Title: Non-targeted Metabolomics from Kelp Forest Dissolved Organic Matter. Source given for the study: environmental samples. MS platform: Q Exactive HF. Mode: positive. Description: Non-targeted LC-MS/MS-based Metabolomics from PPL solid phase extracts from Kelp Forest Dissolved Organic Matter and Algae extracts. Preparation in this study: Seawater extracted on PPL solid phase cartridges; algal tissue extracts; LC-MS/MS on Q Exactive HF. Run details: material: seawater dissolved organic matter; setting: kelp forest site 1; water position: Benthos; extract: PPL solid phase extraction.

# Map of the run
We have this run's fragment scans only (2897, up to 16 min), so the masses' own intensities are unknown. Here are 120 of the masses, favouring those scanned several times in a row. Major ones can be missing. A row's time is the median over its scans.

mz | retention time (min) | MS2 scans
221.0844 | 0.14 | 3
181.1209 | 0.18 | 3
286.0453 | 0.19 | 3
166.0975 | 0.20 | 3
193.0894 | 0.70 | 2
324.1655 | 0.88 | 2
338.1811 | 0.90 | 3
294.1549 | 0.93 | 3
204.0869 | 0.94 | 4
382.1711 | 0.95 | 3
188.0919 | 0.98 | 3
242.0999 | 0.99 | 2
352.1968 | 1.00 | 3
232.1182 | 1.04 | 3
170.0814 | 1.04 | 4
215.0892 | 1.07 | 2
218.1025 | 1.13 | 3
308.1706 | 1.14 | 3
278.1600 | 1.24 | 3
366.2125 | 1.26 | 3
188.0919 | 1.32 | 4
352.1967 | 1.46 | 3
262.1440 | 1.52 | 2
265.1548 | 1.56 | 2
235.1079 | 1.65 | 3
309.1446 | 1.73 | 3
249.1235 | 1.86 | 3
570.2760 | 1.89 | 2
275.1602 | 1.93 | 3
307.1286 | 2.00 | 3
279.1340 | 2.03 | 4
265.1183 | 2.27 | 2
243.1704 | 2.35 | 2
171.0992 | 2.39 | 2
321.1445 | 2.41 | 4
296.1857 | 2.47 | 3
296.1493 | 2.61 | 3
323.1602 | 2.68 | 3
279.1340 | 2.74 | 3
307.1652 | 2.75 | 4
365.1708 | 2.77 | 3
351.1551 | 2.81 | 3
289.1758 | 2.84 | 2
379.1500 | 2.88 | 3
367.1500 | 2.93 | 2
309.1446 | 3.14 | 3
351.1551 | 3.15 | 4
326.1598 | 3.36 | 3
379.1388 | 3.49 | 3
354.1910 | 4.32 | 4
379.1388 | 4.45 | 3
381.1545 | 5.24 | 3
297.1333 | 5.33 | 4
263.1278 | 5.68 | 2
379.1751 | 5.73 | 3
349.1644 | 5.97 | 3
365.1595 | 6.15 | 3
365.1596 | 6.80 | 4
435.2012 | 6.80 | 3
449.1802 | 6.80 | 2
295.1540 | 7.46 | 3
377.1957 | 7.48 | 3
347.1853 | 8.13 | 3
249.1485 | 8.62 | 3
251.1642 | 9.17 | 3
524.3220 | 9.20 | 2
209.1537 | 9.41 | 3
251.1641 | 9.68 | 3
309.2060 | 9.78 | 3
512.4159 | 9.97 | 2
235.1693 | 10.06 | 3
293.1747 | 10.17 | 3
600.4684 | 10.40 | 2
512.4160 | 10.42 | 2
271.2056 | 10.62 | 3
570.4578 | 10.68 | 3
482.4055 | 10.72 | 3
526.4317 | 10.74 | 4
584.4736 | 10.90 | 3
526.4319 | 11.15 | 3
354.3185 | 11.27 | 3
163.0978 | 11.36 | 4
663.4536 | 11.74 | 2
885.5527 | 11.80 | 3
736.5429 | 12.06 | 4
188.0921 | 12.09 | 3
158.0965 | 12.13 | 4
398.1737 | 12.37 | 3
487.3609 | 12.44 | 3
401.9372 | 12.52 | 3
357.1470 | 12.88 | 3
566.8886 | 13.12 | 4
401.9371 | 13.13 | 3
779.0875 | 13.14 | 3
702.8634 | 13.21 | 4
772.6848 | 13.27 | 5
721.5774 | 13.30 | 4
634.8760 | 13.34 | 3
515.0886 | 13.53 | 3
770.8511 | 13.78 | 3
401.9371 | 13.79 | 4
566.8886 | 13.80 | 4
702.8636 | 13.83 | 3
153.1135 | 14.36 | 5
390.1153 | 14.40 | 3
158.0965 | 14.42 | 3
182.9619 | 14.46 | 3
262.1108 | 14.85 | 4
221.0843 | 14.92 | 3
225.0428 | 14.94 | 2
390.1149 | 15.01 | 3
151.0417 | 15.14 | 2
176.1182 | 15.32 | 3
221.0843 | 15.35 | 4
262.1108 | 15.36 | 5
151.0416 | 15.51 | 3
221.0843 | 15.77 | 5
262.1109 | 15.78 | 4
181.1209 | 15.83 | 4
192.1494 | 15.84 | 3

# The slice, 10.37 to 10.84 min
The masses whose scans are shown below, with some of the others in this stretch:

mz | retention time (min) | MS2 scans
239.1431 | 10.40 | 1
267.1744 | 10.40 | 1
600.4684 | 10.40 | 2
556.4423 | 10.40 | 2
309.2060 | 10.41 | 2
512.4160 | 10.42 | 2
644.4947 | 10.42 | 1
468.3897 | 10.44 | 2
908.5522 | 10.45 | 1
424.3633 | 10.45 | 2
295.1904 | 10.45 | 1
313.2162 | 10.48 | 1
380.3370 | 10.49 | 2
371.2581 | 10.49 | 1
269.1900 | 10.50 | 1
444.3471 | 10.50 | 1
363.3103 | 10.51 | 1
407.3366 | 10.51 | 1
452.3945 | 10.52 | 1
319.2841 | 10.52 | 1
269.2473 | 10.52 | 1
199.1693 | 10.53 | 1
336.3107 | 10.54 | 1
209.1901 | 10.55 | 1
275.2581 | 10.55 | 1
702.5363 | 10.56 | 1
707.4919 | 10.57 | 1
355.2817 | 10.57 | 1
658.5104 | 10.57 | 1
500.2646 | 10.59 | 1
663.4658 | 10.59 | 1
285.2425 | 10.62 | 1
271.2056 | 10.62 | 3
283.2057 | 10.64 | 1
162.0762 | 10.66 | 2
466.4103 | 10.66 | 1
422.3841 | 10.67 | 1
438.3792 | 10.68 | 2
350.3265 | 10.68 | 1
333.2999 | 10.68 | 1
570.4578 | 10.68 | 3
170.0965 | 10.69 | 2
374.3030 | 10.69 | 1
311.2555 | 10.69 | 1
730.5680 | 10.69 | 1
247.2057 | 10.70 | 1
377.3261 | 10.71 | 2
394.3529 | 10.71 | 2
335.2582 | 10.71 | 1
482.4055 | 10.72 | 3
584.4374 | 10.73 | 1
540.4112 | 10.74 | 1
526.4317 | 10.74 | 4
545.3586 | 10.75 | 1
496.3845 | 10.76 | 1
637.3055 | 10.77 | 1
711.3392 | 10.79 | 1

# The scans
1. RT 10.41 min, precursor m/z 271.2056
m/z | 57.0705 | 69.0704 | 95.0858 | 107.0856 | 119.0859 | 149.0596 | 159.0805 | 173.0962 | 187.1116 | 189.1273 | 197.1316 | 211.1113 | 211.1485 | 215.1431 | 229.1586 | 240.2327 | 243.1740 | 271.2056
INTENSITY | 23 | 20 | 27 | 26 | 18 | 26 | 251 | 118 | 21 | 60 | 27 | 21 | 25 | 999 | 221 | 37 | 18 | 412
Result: The ion is C19H27O+.
Peak formulas, by exact mass:
159.0805 C11H11O+
173.0962 C12H13O+
189.1273 C13H17O+
215.1431 C15H19O+
229.1586 C16H21O+
271.2056 C19H27O+ precursor

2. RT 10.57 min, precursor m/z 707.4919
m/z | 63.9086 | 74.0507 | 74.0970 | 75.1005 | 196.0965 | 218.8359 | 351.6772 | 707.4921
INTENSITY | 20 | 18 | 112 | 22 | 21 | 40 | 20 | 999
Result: Best ion formula, uncertain: C35H72NaO12+. This ion alone may not settle the call.

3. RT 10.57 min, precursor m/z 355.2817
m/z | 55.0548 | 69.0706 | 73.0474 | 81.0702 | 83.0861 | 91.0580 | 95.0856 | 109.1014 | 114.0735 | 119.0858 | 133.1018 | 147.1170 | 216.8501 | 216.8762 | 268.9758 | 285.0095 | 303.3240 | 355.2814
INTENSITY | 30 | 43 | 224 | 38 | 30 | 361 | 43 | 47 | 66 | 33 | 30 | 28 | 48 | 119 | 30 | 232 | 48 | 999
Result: Reads as siloxane background ion. A better scan would help confirm this.

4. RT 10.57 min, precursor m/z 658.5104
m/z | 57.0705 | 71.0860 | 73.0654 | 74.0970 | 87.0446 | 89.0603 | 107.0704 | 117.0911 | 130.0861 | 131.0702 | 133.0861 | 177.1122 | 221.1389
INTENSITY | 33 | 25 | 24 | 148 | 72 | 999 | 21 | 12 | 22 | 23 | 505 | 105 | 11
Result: Likely formula C33H68O11 ([M+NH4]+, ion C33H72NO11+).
Structure candidates for C33H68O11 [M+NH4]+, most likely first:
C13-Alcohol-10-ethoxylate, CCCCCCCCCCCCCOCCOCCOCCOCCOCCOCCOCCOCCOCCOCCO (0.23)
CCCCCCCCCCCC(C)OCCOCCOCCOCCOCCOCCOCCOCCOCCOCCO (0.20)
CC(C)CCCCCCCCCCOCCOCCOCCOCCOCCOCCOCCOCCOCCOCCO (0.05)
not listed (0.52)
Peak formulas, by exact mass:
87.0446 C4H7O2+
89.0603 C4H9O2+
133.0861 C6H13O3+
177.1122 C8H17O4+

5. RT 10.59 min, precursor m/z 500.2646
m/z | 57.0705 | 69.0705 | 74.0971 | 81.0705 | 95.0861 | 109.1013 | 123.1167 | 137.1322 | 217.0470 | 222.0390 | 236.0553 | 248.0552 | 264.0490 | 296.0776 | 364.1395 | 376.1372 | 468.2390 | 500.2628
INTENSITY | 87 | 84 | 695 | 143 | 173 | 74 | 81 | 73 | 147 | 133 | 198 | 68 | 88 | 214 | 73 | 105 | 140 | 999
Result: Likely formula C28H37NO7 ([M+H]+, ion C28H38NO7+).
Peak formulas, by exact mass:
57.0705 C4H9+
69.0705 C5H9+
74.0971 C4H12N+
81.0705 C6H9+
95.0861 C7H11+
109.1013 C8H13+
123.1167 C9H15+
137.1322 C10H17+
236.0553 C11H10NO5+
248.0552 C12H10NO5+
296.0776 C13H14NO7+
364.1395 C18H22NO7+
468.2390 C27H34NO6+
500.2628 C28H38NO7+ precursor

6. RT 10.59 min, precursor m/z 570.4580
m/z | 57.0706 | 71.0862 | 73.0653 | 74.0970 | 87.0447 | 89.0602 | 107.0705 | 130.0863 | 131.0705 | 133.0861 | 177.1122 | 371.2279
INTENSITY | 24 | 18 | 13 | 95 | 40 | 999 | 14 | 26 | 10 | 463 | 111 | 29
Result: Likely formula C29H60O9 ([M+NH4]+, ion C29H64NO9+).
Structure candidates for C29H60O9 [M+NH4]+, most likely first:
CCCCCCCCCCCC(C)OCCOCCOCCOCCOCCOCCOCCOCCO (0.26)
CCCCCCCCCCCCCOCCOCCOCCOCCOCCOCCOCCOCCO (0.14)
CCCCCCCCCCC(CC)OCCOCCOCCOCCOCCOCCOCCOCCO (in silico) (0.04)
CCCCCCC(CCCCCC)OCCOCCOCCOCCOCCOCCOCCOCCO (in silico) (0.03)
not listed (0.53)
Peak formulas, by exact mass:
89.0602 C4H9O2+
133.0861 C6H13O3+
177.1122 C8H17O4+

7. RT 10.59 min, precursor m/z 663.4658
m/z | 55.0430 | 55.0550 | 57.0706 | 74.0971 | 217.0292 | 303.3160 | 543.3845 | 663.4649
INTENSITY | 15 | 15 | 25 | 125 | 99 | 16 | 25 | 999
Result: Comes out with scan 4, and the two masses fit one molecule, C33H68O11, as [M+NH4]+ there and [M+Na]+ here. The ion is then C33H68NaO11+.

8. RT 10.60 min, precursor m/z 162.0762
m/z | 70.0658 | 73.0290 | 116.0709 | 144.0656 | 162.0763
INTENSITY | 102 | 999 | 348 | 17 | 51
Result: The ion is C6H12NO4+.
Peak formulas, by exact mass:
70.0658 C4H8N+
73.0290 C3H5O2+
116.0709 C5H10NO2+
162.0763 C6H12NO4+ precursor

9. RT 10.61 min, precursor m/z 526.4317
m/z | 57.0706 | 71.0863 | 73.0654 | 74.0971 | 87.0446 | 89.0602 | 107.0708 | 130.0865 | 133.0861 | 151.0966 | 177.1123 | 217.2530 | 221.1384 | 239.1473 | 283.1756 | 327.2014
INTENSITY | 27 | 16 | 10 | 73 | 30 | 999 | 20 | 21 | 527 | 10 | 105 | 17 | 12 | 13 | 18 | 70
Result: Likely formula C27H56O8 ([M+NH4]+, ion C27H60NO8+). Class: Organooxygen compounds.
Structure candidates for C27H56O8 [M+NH4]+, most likely first:
CCCCCCCCCCCCCOCCOCCOCCOCCOCCOCCOCCO (0.19)
CCCCCCCCCCCC(C)OCCOCCOCCOCCOCCOCCOCCO (in silico) (0.10)
not listed (0.71)
Peak formulas, by exact mass:
327.2014 C14H31O8+

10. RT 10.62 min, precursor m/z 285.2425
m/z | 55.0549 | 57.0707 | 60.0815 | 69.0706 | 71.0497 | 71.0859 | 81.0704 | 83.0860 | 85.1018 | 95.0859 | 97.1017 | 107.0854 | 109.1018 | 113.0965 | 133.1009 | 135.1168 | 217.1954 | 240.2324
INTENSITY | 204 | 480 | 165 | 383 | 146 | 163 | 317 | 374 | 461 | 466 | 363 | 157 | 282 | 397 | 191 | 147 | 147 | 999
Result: Likely formula C17H32O3 ([M+H]+, ion C17H33O3+).
Peak formulas, by exact mass:
55.0549 C4H7+
57.0707 C4H9+
69.0706 C5H9+
71.0497 C4H7O+
71.0859 C5H11+
81.0704 C6H9+
83.0860 C6H11+
85.1018 C6H13+
95.0859 C7H11+
97.1017 C7H13+
107.0854 C8H11+
109.1018 C8H13+
113.0965 C7H13O+
133.1009 C10H13+
135.1168 C10H15+
217.1954 C16H25+

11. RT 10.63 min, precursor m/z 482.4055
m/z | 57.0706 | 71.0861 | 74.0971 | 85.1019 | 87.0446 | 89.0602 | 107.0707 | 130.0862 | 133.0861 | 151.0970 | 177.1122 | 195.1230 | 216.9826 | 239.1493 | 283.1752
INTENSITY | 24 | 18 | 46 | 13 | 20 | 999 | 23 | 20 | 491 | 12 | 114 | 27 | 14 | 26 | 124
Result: Likely formula C25H52O7 ([M+NH4]+, ion C25H56NO7+).
Structure candidates for C25H52O7 [M+NH4]+, most likely first:
CCCCCCCCCCCCCOCCOCCOCCOCCOCCOCCO (0.27)
CCCCCCCCCCCC(C)OCCOCCOCCOCCOCCOCCO (in silico) (0.08)
not listed (0.65)
Peak formulas, by exact mass:
283.1752 C12H27O7+

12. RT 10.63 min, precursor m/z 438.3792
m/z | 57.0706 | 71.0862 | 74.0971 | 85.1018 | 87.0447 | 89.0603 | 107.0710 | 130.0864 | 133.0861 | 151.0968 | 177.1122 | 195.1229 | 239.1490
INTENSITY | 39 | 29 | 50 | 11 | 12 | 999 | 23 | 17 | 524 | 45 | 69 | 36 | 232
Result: Likely formula C23H48O6 ([M+NH4]+, ion C23H52NO6+).
Structure candidates for C23H48O6 [M+NH4]+, most likely first:
2-[2-[2-[2-(2-tridecoxyethoxy)ethoxy]ethoxy]ethoxy]ethanol, CCCCCCCCCCCCCOCCOCCOCCOCCOCCO (0.20)
CCCCCCCCCCCC(C)OCCOCCOCCOCCOCCO (in silico) (0.11)
not listed (0.69)
Peak formulas, by exact mass:
151.0968 C6H15O4+
239.1490 C10H23O6+

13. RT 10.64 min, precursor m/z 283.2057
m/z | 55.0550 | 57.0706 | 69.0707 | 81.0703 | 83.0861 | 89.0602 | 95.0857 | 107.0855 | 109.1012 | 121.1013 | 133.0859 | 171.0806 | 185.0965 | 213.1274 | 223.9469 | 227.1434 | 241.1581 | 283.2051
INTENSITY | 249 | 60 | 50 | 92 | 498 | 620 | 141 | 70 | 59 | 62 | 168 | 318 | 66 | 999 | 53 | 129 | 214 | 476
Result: The ion is C20H27O+.
Structure candidates for C20H26O [M+H]+, most likely first:
CC(C)=CCCc1c(C)ccc2cc(C(C)C)c(O)cc12 (0.08)
5,5,9-trimethyl-3-propan-2-yl-7,8-dihydro-6H-anthracen-2-ol, Cc1c2c(cc3cc(C(C)C)c(O)cc13)C(C)(C)CCC2 (0.07)
not listed (0.85)
Peak formulas, by exact mass:
55.0550 C4H7+
57.0706 C4H9+
69.0707 C5H9+
81.0703 C6H9+
83.0861 C6H11+
95.0857 C7H11+
107.0855 C8H11+
109.1012 C8H13+
121.1013 C9H13+
171.0806 C12H11O+
185.0965 C13H13O+
213.1274 C15H17O+
227.1434 C16H19O+
283.2051 C20H27O+ precursor

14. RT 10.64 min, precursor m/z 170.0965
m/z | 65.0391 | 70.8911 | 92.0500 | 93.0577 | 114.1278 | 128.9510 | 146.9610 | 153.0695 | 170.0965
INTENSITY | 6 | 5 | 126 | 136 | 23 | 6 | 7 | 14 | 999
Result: The ion is C12H12N+.
Peak formulas, by exact mass:
65.0391 C5H5+
92.0500 C6H6N+
93.0577 C6H7N+•
153.0695 C12H9+
170.0965 C12H12N+ precursor

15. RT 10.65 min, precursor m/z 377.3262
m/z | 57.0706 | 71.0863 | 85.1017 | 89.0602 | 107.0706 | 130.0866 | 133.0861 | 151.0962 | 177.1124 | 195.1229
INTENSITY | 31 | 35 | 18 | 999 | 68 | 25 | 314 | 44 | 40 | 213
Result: Tentatively 2-[2-[2-(2-tridecoxyethoxy)ethoxy]ethoxy]ethanol, CCCCCCCCCCCCCOCCOCCOCCOCCO or a related isomer (C21H44O5, [M+H]+). Class: Organooxygen compounds.
Peak formulas, by exact mass:
107.0706 C4H11O3+
151.0962 C6H15O4+
195.1229 C8H19O5+

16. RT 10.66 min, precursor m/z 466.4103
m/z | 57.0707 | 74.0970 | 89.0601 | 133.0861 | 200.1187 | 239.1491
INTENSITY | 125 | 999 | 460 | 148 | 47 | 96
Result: Best ion formula, uncertain: C25H56NO6+.
Peak formulas, by exact mass:
57.0707 C4H9+
239.1491 C10H23O6+

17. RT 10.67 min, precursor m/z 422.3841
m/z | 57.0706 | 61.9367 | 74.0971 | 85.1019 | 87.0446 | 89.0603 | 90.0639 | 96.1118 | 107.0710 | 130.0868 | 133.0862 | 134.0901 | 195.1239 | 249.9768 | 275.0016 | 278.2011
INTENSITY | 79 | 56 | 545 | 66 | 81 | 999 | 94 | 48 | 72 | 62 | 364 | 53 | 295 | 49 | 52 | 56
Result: Best ion formula, uncertain: C23H52NO5+.
Peak formulas, by exact mass:
57.0706 C4H9+
85.1019 C6H13+
87.0446 C4H7O2+
107.0710 C4H11O3+
195.1239 C8H19O5+

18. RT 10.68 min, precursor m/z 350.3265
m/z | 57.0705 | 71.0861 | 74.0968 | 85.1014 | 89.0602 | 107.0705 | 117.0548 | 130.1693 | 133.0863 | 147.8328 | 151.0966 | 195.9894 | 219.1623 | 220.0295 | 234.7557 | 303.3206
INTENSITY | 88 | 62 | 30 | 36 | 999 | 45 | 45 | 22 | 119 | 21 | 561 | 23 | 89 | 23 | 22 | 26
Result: Tentatively 2-[2-(2-tridecoxyethoxy)ethoxy]ethanol, CCCCCCCCCCCCCOCCOCCOCCO or a related isomer (C19H40O4, [M+NH4]+). Class: Organooxygen compounds.
Peak formulas, by exact mass:
57.0705 C4H9+
71.0861 C5H11+
107.0705 C4H11O3+
117.0548 C5H9O3+
151.0966 C6H15O4+

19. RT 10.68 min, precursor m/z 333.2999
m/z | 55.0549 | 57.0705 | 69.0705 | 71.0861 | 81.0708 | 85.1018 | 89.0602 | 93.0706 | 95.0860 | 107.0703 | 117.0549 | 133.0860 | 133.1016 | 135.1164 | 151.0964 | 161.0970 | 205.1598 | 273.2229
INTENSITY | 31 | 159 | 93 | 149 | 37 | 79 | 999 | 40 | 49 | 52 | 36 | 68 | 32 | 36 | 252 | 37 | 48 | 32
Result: Appears at about the same time as scan 18, and together they fit one molecule, C19H40O4, as [M+NH4]+ there and [M+H]+ here. Tentatively 2-[2-(2-tridecoxyethoxy)ethoxy]ethanol, CCCCCCCCCCCCCOCCOCCOCCO or a related isomer (C19H40O4, [M+H]+).
Peak formulas, by exact mass:
57.0705 C4H9+
69.0705 C5H9+
71.0861 C5H11+
85.1018 C6H13+
93.0706 C7H9+
95.0860 C7H11+
107.0703 C4H11O3+
151.0964 C6H15O4+

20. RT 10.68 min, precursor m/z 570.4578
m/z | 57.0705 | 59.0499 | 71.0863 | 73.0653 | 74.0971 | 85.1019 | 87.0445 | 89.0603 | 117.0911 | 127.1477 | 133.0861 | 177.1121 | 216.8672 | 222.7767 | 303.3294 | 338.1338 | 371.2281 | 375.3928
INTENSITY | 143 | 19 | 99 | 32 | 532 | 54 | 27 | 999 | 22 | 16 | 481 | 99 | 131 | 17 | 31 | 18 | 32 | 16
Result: Best ion formula, uncertain: C29H64NO9+.
Peak formulas, by exact mass:
57.0705 C4H9+
71.0863 C5H11+
85.1019 C6H13+
89.0603 C4H9O2+
133.0861 C6H13O3+
177.1121 C8H17O4+

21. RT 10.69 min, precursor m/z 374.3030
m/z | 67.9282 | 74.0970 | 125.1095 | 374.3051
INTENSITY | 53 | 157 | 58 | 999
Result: The ion is C22H41NNaO2+. This ion alone may not settle the call.
Peak formulas, by exact mass:
74.0970 C4H12N+
374.3051 C22H41NNaO2+ precursor

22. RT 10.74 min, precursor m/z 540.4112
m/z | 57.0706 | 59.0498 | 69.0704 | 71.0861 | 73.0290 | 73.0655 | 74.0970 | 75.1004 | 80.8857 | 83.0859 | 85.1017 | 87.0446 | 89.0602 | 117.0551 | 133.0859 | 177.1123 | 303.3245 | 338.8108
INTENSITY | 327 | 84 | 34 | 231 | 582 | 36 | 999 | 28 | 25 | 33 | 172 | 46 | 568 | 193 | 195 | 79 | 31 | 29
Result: The ion is C27H58NO9+.
Peak formulas, by exact mass:
57.0706 C4H9+
59.0498 C3H7O+
71.0861 C5H11+
73.0290 C3H5O2+
85.1017 C6H13+
87.0446 C4H7O2+
89.0602 C4H9O2+
117.0551 C5H9O3+
133.0859 C6H13O3+
177.1123 C8H17O4+

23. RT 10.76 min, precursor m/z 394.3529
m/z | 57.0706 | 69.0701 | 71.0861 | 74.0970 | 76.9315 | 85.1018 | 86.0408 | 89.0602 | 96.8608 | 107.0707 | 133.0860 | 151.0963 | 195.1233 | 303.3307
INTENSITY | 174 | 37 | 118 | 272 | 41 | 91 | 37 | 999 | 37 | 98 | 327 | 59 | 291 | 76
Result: Elutes with scan 15, and together they fit one molecule, C21H44O5, as [M+H]+ there and [M+NH4]+ here. That would make the ion C21H48NO5+.
Peak formulas, by exact mass:
57.0706 C4H9+
71.0861 C5H11+
85.1018 C6H13+
107.0707 C4H11O3+
151.0963 C6H15O4+
195.1233 C8H19O5+

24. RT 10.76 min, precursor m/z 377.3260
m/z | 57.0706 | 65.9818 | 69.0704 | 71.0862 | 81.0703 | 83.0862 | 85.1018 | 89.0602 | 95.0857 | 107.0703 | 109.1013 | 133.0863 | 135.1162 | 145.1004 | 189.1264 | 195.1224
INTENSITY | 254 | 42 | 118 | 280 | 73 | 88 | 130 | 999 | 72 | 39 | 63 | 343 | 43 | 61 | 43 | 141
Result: Tentatively 2-[2-[2-(2-tridecoxyethoxy)ethoxy]ethoxy]ethanol, CCCCCCCCCCCCCOCCOCCOCCOCCO or a related isomer (C21H44O5, [M+H]+).
Peak formulas, by exact mass:
57.0706 C4H9+
69.0704 C5H9+
71.0862 C5H11+
81.0703 C6H9+
83.0862 C6H11+
85.1018 C6H13+
95.0857 C7H11+
109.1013 C8H13+
135.1162 C10H15+
195.1224 C8H19O5+

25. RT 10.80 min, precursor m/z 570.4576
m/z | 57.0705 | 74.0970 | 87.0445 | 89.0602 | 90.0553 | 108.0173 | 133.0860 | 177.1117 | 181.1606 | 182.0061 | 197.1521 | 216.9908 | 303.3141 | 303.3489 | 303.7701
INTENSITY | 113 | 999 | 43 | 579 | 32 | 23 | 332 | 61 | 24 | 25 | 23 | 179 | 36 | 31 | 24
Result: Best ion formula, uncertain: C29H64NO9+. Class: Organooxygen compounds.
Peak formulas, by exact mass:
57.0705 C4H9+
87.0445 C4H7O2+
89.0602 C4H9O2+
133.0860 C6H13O3+
177.1117 C8H17O4+

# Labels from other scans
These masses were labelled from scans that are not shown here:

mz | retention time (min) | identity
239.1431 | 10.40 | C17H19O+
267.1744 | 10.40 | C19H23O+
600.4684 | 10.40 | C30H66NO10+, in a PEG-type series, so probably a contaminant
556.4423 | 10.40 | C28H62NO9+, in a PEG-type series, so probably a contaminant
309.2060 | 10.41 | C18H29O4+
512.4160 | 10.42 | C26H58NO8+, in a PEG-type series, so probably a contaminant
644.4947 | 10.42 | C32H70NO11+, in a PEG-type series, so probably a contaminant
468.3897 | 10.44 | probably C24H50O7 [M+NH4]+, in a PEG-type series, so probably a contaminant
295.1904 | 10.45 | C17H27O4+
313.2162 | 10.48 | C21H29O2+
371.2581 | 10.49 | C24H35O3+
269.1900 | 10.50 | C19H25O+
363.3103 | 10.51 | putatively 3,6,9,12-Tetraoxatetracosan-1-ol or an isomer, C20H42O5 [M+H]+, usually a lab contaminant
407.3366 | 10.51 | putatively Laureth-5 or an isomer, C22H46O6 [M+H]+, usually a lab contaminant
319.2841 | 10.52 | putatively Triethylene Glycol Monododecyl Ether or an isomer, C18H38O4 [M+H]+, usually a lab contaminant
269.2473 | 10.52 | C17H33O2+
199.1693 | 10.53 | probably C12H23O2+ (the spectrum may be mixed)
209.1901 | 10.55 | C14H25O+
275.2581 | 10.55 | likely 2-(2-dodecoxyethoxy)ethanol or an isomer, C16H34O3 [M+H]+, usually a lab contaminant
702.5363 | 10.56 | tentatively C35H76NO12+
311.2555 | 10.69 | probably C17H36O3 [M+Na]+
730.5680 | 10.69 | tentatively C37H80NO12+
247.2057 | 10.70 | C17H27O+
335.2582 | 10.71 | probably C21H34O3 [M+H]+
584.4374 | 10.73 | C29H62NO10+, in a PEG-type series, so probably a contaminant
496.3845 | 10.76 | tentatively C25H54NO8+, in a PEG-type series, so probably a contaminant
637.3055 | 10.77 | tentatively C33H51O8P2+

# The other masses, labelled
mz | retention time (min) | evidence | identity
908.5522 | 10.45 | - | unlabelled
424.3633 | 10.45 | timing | probably [M+NH4]+ of the molecule that gives 407.3366 (putatively Laureth-5 or an isomer), usually a lab contaminant
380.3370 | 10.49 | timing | probably [M+NH4]+ of the molecule that gives 363.3103 (putatively 3,6,9,12-Tetraoxatetracosan-1-ol or an isomer), usually a lab contaminant
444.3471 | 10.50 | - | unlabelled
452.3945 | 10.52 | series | likely an ethoxylated polymer, one of a series with steps of C2H4O
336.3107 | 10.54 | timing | probably [M+NH4]+ of the molecule that gives 319.2841 (putatively Triethylene Glycol Monododecyl Ether or an isomer), usually a lab contaminant
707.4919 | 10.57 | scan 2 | tentatively C35H72NaO12+
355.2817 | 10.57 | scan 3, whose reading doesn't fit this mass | unlabelled
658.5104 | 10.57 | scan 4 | probably C33H68O11 [M+NH4]+
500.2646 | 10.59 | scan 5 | probably C28H37NO7 [M+H]+
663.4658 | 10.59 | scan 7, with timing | probably [M+Na]+ of the molecule that gives 658.5104 (C33H68O11)
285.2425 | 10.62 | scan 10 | probably C17H32O3 [M+H]+
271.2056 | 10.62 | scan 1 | C19H27O+
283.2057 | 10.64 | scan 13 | C20H27O+
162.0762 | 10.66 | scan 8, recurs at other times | C6H12NO4+ (perhaps background, or a peak's tail)
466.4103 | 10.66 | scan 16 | tentatively C25H56NO6+
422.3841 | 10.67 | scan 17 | tentatively C23H52NO5+
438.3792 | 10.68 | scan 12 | probably C23H48O6 [M+NH4]+, in a PEG-type series, so probably a contaminant
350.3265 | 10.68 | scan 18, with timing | probably [M+NH4]+ of the molecule that gives 333.2999 (tentatively 2-[2-(2-tridecoxyethoxy)ethoxy]ethanol or an isomer), usually a lab contaminant
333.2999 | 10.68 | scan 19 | tentatively 2-[2-(2-tridecoxyethoxy)ethoxy]ethanol or an isomer, C19H40O4 [M+H]+, usually a lab contaminant
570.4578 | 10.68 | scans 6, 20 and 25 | probably C29H60O9 [M+NH4]+, in a PEG-type series, so probably a contaminant
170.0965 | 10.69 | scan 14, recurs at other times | C12H12N+ (perhaps background, or a peak's tail)
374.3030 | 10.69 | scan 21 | probably C22H41NNaO2+
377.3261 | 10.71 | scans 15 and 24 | tentatively 2-[2-[2-(2-tridecoxyethoxy)ethoxy]ethoxy]ethanol or an isomer, C21H44O5 [M+H]+, usually a lab contaminant
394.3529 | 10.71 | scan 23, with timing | probably [M+NH4]+ of the molecule that gives 377.3261 (C21H44O5), usually a lab contaminant
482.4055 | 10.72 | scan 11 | probably C25H52O7 [M+NH4]+, in a PEG-type series, so probably a contaminant
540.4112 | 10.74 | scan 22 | C27H58NO9+, in a PEG-type series, so probably a contaminant
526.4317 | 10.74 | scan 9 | probably C27H56O8 [M+NH4]+, in a PEG-type series, so probably a contaminant
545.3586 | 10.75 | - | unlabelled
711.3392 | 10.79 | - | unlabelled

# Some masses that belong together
- At 10.51 min, 2 masses probably come from one molecule, putatively 3,6,9,12-Tetraoxatetracosan-1-ol or an isomer (C20H42O5), usually a lab contaminant: 363.3103 [M+H]+ and 380.3370 [M+NH4]+.
- At 10.51 min, 2 masses probably come from one molecule, putatively Laureth-5 or an isomer (C22H46O6), usually a lab contaminant: 407.3366 [M+H]+ and 424.3633 [M+NH4]+.
- At 10.52 min, 2 masses probably come from one molecule, putatively Triethylene Glycol Monododecyl Ether or an isomer (C18H38O4), usually a lab contaminant: 319.2841 [M+H]+ and 336.3107 [M+NH4]+.
- At 10.57 min, 2 masses probably come from one molecule, C33H68O11: 658.5104 [M+NH4]+ and 663.4658 [M+Na]+.
- At 10.68 min, 2 masses probably come from one molecule, tentatively 2-[2-(2-tridecoxyethoxy)ethoxy]ethanol or an isomer (C19H40O4), usually a lab contaminant: 333.2999 [M+H]+ and 350.3265 [M+NH4]+.
- At 10.71 min, 2 masses probably come from one molecule, tentatively 2-[2-[2-(2-tridecoxyethoxy)ethoxy]ethoxy]ethanol or an isomer (C21H44O5), usually a lab contaminant: 377.3261 [M+H]+ and 394.3529 [M+NH4]+.